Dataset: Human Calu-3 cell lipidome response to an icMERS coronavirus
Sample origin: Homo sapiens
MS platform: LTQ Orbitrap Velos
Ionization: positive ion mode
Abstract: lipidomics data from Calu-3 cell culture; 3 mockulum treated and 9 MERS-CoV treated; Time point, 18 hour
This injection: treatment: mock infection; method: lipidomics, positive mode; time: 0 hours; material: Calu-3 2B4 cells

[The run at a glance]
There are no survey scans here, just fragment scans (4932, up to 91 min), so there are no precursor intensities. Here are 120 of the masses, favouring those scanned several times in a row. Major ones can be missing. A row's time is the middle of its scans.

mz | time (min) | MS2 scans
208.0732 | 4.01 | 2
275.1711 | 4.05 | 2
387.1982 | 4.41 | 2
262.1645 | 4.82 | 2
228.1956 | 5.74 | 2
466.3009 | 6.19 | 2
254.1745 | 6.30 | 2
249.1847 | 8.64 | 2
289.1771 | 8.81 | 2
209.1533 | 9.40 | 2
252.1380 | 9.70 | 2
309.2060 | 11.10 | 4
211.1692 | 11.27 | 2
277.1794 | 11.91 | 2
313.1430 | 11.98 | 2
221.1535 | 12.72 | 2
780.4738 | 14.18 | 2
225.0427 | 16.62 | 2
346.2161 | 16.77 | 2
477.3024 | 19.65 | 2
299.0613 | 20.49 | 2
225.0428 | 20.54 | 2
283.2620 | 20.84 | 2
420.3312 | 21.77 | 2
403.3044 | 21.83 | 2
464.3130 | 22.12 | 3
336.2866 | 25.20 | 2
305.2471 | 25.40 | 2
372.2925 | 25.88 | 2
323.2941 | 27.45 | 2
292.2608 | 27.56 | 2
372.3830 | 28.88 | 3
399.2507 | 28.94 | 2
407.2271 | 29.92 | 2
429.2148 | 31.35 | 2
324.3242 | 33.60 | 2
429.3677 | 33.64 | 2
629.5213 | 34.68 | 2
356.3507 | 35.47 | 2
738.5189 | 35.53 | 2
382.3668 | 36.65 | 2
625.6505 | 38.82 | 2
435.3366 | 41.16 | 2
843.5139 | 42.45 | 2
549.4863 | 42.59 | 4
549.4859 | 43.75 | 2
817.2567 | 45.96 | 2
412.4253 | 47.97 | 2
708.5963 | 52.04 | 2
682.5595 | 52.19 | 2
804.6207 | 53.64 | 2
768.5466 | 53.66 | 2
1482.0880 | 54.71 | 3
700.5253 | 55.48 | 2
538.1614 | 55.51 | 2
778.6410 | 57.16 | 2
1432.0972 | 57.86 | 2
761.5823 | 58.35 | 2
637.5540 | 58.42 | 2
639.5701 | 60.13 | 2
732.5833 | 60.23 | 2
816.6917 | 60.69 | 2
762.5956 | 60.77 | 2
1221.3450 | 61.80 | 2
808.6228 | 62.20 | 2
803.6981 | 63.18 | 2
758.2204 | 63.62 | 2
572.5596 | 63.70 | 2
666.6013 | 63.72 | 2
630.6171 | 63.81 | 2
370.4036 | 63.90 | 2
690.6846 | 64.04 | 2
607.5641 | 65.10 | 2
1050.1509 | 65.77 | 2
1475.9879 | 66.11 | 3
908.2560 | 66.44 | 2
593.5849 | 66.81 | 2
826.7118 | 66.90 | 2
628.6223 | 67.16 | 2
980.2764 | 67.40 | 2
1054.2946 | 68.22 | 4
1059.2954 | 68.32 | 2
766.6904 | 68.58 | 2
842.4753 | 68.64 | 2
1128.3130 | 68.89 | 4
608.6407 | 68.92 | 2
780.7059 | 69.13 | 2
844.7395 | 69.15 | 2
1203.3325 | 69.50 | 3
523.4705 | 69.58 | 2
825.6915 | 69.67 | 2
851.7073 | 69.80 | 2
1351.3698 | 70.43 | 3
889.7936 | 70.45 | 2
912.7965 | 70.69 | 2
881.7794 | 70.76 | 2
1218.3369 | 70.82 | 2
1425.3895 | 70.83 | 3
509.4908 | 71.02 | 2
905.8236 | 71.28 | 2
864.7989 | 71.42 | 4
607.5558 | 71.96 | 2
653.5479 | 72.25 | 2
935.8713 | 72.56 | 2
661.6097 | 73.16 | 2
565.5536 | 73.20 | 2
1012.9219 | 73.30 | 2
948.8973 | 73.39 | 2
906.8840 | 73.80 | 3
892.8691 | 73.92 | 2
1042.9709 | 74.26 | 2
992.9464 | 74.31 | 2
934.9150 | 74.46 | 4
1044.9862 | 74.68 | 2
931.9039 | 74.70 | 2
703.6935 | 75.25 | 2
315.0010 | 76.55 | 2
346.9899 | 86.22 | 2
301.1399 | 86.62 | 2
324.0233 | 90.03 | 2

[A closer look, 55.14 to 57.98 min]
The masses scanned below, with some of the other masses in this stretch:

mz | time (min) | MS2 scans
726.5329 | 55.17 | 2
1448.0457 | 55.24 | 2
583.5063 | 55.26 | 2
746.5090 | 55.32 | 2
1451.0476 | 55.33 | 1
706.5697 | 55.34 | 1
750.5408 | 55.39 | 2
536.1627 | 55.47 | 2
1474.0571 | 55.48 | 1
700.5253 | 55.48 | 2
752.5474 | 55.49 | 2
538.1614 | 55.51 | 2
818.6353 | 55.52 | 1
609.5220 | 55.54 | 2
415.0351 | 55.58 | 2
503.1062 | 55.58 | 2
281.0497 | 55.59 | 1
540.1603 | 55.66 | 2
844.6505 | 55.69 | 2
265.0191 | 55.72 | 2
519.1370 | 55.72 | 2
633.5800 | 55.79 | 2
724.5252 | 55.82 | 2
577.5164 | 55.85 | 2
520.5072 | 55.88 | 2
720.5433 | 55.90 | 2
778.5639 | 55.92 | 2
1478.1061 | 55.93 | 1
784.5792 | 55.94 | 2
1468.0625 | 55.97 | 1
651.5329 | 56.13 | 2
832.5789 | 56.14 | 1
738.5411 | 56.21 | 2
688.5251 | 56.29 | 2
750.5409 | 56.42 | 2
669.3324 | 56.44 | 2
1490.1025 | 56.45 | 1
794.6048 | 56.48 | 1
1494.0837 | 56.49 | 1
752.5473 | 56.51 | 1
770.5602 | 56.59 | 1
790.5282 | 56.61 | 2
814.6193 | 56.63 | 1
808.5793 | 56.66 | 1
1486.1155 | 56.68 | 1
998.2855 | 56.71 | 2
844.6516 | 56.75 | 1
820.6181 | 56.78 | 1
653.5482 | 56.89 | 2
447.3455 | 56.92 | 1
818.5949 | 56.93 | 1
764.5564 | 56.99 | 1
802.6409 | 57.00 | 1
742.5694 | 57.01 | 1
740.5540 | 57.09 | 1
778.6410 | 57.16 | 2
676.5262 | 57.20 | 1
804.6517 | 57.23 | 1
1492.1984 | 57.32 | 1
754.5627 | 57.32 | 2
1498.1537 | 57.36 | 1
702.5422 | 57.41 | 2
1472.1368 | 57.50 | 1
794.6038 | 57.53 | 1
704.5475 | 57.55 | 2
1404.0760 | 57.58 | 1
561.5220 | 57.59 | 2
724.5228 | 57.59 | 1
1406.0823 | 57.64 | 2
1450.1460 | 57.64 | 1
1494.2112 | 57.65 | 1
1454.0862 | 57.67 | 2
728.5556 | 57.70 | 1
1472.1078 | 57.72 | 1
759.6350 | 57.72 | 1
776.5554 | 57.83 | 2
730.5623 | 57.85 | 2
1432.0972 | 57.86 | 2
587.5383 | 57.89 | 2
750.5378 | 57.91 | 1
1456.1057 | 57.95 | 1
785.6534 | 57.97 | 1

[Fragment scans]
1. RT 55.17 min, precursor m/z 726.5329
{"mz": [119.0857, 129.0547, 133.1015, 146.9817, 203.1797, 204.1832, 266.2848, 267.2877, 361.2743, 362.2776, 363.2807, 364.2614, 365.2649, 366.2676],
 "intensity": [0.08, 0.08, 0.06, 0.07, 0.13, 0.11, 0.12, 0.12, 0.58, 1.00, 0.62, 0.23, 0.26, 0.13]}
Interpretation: Best ion formula, uncertain: C41H75NO7P+. The selected precursor is its M+2 isotope peak. (p = 0.62)

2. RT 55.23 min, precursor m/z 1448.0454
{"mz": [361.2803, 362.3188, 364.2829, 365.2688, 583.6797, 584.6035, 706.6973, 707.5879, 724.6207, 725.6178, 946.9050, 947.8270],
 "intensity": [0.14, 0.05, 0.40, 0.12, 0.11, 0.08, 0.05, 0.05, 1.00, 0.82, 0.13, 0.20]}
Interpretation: The ion is C82H149N2O14P2+. Another ion of the same compound would help confirm this. Some main peaks are unassigned, so the spectrum may be mixed.

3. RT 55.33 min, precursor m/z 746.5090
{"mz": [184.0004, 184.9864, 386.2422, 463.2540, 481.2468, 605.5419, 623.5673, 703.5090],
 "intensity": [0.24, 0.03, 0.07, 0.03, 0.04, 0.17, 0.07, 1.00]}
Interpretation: Best ion formula, uncertain: C41H74NNaO7P+. A better scan would help confirm this.

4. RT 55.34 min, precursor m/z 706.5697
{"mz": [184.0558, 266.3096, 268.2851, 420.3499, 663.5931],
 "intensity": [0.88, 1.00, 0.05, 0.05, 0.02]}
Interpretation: Best ion formula, uncertain: C39H81NO7P+. A better scan would help confirm this. Some main peaks are unassigned, so the spectrum may be mixed.

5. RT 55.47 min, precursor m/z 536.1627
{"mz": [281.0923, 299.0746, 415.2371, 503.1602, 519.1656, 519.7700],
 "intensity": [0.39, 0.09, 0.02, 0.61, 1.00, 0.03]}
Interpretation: Likely siloxane background ion. A better scan would help confirm this. (p = 0.93)

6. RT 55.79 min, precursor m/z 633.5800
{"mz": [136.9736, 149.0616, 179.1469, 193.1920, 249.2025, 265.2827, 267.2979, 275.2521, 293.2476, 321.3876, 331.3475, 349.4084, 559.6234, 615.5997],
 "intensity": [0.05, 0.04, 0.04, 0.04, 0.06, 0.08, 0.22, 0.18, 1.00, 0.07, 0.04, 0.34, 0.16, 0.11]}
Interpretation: Best ion formula, uncertain: C41H77O4+. A better scan would help confirm this.

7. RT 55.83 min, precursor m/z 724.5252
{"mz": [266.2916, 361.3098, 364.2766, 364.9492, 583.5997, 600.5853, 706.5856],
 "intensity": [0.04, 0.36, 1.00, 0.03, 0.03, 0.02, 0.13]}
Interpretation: Best ion formula, uncertain: C41H75NO7P+. (p = 0.81). Class: Glycerophospholipids. A better scan would help confirm this.
Peaks:
  361.3098 = C24H41O2+

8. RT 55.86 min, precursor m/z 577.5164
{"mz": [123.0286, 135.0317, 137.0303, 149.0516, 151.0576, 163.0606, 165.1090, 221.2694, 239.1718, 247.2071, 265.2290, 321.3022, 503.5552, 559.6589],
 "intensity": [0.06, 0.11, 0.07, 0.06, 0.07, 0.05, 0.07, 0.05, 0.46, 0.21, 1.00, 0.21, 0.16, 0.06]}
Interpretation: The ion is C37H69O4+. A better scan would help confirm this. Some main peaks are unassigned, so the spectrum may be mixed.

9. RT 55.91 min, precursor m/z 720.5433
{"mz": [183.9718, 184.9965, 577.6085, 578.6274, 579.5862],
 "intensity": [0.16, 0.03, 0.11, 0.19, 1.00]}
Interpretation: Best ion formula, uncertain: C39H77NO8P+. The selected precursor is its M+2 isotope peak.

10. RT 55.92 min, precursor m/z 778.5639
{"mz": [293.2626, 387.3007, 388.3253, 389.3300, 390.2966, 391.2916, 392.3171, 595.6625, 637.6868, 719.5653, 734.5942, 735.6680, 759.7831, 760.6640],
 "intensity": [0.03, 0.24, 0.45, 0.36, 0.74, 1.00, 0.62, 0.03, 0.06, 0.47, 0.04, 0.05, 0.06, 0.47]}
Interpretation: Best ion formula, uncertain: C45H79NO7P+. The selected precursor is its M+2 isotope peak.

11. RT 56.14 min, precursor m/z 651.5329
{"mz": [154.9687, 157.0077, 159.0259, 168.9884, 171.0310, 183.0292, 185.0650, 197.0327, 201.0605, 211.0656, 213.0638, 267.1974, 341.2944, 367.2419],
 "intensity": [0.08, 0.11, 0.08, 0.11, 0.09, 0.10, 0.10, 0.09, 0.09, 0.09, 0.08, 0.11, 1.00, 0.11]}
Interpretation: The ion is C43H71O4+. A better scan would help confirm this. Some main peaks are unassigned, so the spectrum may be mixed.

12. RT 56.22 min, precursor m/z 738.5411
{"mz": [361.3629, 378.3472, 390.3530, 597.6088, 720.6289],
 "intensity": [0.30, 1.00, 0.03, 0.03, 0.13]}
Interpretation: The ion is C42H77NO7P+. A better scan would help confirm this.

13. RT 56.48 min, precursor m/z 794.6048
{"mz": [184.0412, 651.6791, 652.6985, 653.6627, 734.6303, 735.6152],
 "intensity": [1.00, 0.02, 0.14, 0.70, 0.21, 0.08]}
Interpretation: Best ion formula, uncertain: C46H85NO7P+. A better scan would help confirm this. Some main peaks are unassigned, so the spectrum may be mixed.

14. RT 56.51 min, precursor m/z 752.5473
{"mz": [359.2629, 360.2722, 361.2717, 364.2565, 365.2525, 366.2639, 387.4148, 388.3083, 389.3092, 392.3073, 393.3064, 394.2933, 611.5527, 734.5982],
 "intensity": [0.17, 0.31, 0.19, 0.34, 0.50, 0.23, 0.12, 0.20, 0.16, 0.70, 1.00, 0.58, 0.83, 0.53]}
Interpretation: Best ion formula, uncertain: C43H77NO7P+. The selected precursor is its M+2 isotope peak.

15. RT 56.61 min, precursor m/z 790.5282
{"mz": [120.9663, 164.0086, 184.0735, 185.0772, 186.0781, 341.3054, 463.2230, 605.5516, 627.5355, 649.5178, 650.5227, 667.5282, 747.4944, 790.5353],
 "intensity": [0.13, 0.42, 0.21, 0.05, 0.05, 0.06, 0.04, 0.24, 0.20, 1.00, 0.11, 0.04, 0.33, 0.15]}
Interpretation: Tentatively the lipid PE 38:4 (C43H78NO8P, [M+Na]+). (p = 0.52).
Peaks:
  790.5353 = precursor
  747.4944 = C41H73NaO8P+ (C2H5N lost)
  341.3054 = C21H41O3+
  164.0086 = C2H8NNaO4P+

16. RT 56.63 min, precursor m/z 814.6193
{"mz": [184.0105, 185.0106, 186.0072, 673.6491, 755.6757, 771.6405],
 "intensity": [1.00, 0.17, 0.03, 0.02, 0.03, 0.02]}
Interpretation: Best ion formula, uncertain: C46H87NO8P+. The selected precursor is its M+2 isotope peak.

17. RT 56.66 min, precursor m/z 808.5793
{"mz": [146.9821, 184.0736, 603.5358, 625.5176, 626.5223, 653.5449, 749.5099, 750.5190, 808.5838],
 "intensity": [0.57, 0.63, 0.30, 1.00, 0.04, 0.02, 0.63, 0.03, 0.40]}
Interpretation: Tentatively the lipid PC 36:2 (C44H84NO8P, [M+Na]+). A better scan would help confirm this. (p = 0.63).
Peaks:
  808.5838 = precursor
  749.5099 = C41H75NaO8P+ (C3H9N lost)
  146.9821 = C2H5NaO4P+

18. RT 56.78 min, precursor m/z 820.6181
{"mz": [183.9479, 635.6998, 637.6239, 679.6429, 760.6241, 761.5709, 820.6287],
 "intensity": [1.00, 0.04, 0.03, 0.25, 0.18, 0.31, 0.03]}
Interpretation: Best ion formula, uncertain: C48H87NO7P+. A better scan would help confirm this. Some main peaks are unassigned, so the spectrum may be mixed.

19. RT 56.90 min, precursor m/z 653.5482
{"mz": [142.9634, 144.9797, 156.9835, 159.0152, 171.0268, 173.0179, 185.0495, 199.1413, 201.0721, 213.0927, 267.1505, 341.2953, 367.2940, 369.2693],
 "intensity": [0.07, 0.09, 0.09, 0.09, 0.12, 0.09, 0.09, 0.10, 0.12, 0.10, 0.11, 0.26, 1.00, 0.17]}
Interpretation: The ion is C43H73O4+. A better scan would help confirm this. Some main peaks are unassigned, so the spectrum may be mixed.

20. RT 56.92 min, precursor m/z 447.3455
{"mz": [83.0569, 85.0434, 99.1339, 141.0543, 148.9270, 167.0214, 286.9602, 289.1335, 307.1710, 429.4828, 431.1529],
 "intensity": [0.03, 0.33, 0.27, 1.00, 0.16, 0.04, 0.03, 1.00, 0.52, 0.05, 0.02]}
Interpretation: Best ion formula, uncertain: C28H47O4+. A better scan would help confirm this. Some main peaks are unassigned, so the spectrum may be mixed.

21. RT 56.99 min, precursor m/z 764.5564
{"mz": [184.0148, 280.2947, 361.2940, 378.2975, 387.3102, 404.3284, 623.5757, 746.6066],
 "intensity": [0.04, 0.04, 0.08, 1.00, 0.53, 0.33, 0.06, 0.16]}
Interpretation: The ion is C44H79NO7P+. A better scan would help confirm this.

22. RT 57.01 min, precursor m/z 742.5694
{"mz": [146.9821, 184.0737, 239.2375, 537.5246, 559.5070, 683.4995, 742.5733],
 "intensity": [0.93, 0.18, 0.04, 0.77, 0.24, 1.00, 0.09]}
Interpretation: Best ion formula, uncertain: C40H82NNaO7P+. (p = 0.71).
Peaks:
  742.5733 = precursor
  683.4995 = C37H73NaO7P+ (C3H9N lost)
  537.5246 = C35H69O3+
  146.9821 = C2H5NaO4P+

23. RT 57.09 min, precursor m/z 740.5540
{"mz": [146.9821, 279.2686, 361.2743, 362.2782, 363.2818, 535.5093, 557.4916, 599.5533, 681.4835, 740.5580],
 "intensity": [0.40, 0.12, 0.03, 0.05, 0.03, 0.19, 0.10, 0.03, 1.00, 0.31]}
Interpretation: Likely formula C40H80NO7P ([M+Na]+, ion C40H80NNaO7P+). (p = 0.86).
Peaks:
  740.5580 = precursor
  681.4835 = C37H71NaO7P+ (C3H9N lost)
  279.2686 = C19H35O+
  146.9821 = C2H5NaO4P+

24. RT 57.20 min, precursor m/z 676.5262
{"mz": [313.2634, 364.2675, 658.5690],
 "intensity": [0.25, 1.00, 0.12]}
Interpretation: The ion is C37H75NO7P+. A better scan would help confirm this.

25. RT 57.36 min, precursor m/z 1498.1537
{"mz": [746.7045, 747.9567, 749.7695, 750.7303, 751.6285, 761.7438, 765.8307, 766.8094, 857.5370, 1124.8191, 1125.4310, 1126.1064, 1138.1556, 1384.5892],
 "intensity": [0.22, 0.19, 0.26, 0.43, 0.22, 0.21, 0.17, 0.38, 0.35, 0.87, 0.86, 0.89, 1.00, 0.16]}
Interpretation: Best ion formula, uncertain: C82H164NO17P2+. The selected precursor is its M+1 isotope peak.

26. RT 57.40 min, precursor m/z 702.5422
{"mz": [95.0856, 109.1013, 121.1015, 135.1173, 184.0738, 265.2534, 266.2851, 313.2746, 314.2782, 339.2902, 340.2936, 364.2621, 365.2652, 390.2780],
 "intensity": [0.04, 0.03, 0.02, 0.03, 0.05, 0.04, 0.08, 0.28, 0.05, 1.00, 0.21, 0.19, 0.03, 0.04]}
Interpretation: The ion is C39H77NO7P+. (p = 0.99). Class: Glycerophospholipids.
Peaks:
  390.2780 = C20H41NO4P+
  339.2902 = C21H39O3+
  313.2746 = C19H37O3+
  266.2851 = C18H36N+
  184.0738 = C5H15NO4P+

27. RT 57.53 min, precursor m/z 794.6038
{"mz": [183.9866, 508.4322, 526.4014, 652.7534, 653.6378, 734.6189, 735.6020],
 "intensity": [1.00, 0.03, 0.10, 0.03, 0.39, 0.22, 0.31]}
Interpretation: Best ion formula, uncertain: C46H85NO7P+.

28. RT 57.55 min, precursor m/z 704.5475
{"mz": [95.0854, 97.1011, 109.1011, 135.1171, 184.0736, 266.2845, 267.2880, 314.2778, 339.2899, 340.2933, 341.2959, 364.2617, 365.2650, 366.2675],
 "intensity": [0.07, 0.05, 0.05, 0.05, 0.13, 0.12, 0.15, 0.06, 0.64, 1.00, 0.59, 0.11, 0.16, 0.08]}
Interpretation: Best ion formula, uncertain: C39H77NO7P+. The selected precursor is its M+2 isotope peak. (p = 0.73)

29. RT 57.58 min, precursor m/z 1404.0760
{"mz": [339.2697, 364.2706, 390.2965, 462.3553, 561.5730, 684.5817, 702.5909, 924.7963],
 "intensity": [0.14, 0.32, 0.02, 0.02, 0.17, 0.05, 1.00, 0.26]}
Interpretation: Best ion formula, uncertain: C78H153N2O14P2+. Another ion of the same compound would help confirm this. Some main peaks are unassigned, so the spectrum may be mixed.

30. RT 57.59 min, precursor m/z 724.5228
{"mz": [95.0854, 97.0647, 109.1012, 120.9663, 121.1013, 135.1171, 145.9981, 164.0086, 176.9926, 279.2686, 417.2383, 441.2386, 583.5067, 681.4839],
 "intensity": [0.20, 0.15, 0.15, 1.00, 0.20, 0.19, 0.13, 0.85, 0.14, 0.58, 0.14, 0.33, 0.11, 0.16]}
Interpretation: The ion is C39H76NNaO7P+. (p = 0.95). Class: Glycerophospholipids.
Peaks:
  681.4839 = C37H71NaO7P+ (C2H5N lost)
  583.5067 = C37H68NaO3+
  441.2386 = C21H39NaO6P+
  279.2686 = C19H35O+
  176.9926 = C3H7NaO5P+
  164.0086 = C2H8NNaO4P+
  145.9981 = C2H6NNaO3P+
  135.1171 = C10H15+
  121.1013 = C9H13+
  109.1012 = C8H13+
  97.0647 = C6H9O+
  95.0854 = C7H11+

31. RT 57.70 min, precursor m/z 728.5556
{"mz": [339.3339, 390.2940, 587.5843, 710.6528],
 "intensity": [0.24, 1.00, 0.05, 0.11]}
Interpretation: Tentatively the lipid PE 36:1 (C41H80NO8P, [M+H-H2O]+). A better scan would help confirm this. (p = 0.64)

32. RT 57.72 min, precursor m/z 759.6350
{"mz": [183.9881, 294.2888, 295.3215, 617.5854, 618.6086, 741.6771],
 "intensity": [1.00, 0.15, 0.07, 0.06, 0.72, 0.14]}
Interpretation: Best ion formula, uncertain: C43H88N2O6P+.

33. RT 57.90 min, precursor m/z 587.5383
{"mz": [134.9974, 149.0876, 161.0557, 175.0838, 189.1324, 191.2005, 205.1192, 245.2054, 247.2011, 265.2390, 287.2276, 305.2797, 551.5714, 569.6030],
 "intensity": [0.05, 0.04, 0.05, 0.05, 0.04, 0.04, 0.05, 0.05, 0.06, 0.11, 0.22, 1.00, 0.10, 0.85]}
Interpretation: Best ion formula, uncertain: C39H71O3+. A better scan would help confirm this. Some main peaks are unassigned, so the spectrum may be mixed.

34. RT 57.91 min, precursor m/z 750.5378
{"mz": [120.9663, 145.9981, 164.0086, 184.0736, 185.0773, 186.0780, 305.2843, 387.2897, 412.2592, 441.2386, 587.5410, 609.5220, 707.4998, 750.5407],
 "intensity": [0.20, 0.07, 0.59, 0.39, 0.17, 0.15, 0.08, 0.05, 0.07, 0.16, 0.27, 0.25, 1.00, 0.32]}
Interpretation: Best ion formula, uncertain: C41H78NNaO7P+. A better scan would help confirm this. (p = 0.82).
Peaks:
  750.5407 = precursor
  707.4998 = C39H73NaO7P+ (C2H5N lost)
  609.5220 = C39H70NaO3+
  387.2897 = C25H39O3+
  305.2843 = C21H37O+
  164.0086 = C2H8NNaO4P+
  145.9981 = C2H6NNaO3P+

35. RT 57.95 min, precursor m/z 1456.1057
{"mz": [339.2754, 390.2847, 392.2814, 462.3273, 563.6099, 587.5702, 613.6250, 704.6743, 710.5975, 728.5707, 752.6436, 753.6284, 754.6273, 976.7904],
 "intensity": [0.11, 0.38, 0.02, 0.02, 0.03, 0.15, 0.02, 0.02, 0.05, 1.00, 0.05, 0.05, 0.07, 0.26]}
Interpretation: Best ion formula, uncertain: C82H157N2O14P2+. Another ion of the same compound would help confirm this. Some main peaks are unassigned, so the spectrum may be mixed.

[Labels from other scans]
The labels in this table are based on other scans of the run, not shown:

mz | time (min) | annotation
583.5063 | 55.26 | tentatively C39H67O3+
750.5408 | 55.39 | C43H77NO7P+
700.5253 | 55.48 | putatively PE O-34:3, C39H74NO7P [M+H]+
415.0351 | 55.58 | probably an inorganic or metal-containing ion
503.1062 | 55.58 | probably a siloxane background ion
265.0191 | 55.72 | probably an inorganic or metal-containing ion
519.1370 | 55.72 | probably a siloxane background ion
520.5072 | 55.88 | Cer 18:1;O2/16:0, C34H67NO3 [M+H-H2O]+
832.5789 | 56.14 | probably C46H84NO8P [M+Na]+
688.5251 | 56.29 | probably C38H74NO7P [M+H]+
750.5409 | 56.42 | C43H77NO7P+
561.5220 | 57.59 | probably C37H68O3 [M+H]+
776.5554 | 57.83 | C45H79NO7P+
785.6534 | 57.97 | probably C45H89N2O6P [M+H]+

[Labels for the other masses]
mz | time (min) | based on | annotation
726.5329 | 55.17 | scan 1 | perhaps an isotope peak of C41H75NO7P+
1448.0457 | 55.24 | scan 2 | probably C82H149N2O14P2+ (the spectrum may be mixed)
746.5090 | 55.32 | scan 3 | tentatively C41H74NNaO7P+
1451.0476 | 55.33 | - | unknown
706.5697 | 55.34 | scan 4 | tentatively C39H81NO7P+ (the spectrum may be mixed)
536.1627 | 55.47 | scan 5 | probably a siloxane background ion
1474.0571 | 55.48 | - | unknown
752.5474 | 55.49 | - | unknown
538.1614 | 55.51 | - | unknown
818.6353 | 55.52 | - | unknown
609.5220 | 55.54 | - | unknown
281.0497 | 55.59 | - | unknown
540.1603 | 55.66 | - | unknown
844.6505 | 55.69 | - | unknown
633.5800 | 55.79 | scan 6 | tentatively C41H77O4+
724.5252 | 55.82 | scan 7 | tentatively C41H75NO7P+
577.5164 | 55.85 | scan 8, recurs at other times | probably C37H69O4+ (the spectrum may be mixed) (perhaps background, or a peak's tail)
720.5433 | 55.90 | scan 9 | perhaps an isotope peak of C39H77NO8P+
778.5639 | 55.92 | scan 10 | perhaps an isotope peak of C45H79NO7P+
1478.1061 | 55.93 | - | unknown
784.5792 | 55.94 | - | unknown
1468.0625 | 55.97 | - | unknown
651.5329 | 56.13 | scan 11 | probably C43H71O4+ (the spectrum may be mixed)
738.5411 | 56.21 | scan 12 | probably C42H77NO7P+
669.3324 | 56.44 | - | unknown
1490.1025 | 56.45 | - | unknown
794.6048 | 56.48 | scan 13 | tentatively C46H85NO7P+ (the spectrum may be mixed)
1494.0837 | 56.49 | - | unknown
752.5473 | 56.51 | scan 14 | perhaps an isotope peak of C43H77NO7P+
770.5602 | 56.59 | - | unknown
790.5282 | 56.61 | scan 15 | tentatively PE 38:4, C43H78NO8P [M+Na]+
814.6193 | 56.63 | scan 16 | perhaps an isotope peak of C46H87NO8P+
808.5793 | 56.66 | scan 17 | tentatively PC 36:2, C44H84NO8P [M+Na]+
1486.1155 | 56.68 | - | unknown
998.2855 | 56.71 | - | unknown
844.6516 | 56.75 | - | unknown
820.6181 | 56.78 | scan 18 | tentatively C48H87NO7P+ (the spectrum may be mixed)
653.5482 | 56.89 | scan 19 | probably C43H73O4+ (the spectrum may be mixed)
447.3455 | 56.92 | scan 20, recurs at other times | tentatively C28H47O4+ (the spectrum may be mixed) (perhaps background, or a peak's tail)
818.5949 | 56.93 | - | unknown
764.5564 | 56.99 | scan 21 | probably C44H79NO7P+
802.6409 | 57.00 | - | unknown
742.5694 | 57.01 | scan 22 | tentatively C40H82NNaO7P+
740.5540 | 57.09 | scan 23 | probably C40H80NO7P [M+Na]+
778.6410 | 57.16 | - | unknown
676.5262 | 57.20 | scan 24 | probably C37H75NO7P+
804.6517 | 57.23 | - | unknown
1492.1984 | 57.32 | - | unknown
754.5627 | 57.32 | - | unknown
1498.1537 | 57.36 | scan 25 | perhaps an isotope peak of C82H164NO17P2+
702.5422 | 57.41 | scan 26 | C39H77NO7P+
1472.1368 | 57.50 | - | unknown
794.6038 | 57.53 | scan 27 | tentatively C46H85NO7P+
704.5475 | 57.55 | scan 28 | perhaps an isotope peak of C39H77NO7P+
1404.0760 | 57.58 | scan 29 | tentatively C78H153N2O14P2+ (the spectrum may be mixed)
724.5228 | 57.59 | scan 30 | C39H76NNaO7P+
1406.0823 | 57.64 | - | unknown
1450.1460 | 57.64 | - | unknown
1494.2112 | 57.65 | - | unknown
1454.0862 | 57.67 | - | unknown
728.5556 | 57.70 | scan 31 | tentatively PE 36:1, C41H80NO8P [M+H-H2O]+
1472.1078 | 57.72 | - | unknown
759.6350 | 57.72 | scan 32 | tentatively C43H88N2O6P+
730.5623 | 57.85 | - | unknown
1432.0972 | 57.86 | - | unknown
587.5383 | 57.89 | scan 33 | tentatively C39H71O3+ (the spectrum may be mixed)
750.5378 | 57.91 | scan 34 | tentatively C41H78NNaO7P+
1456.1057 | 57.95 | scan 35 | tentatively C82H157N2O14P2+ (the spectrum may be mixed)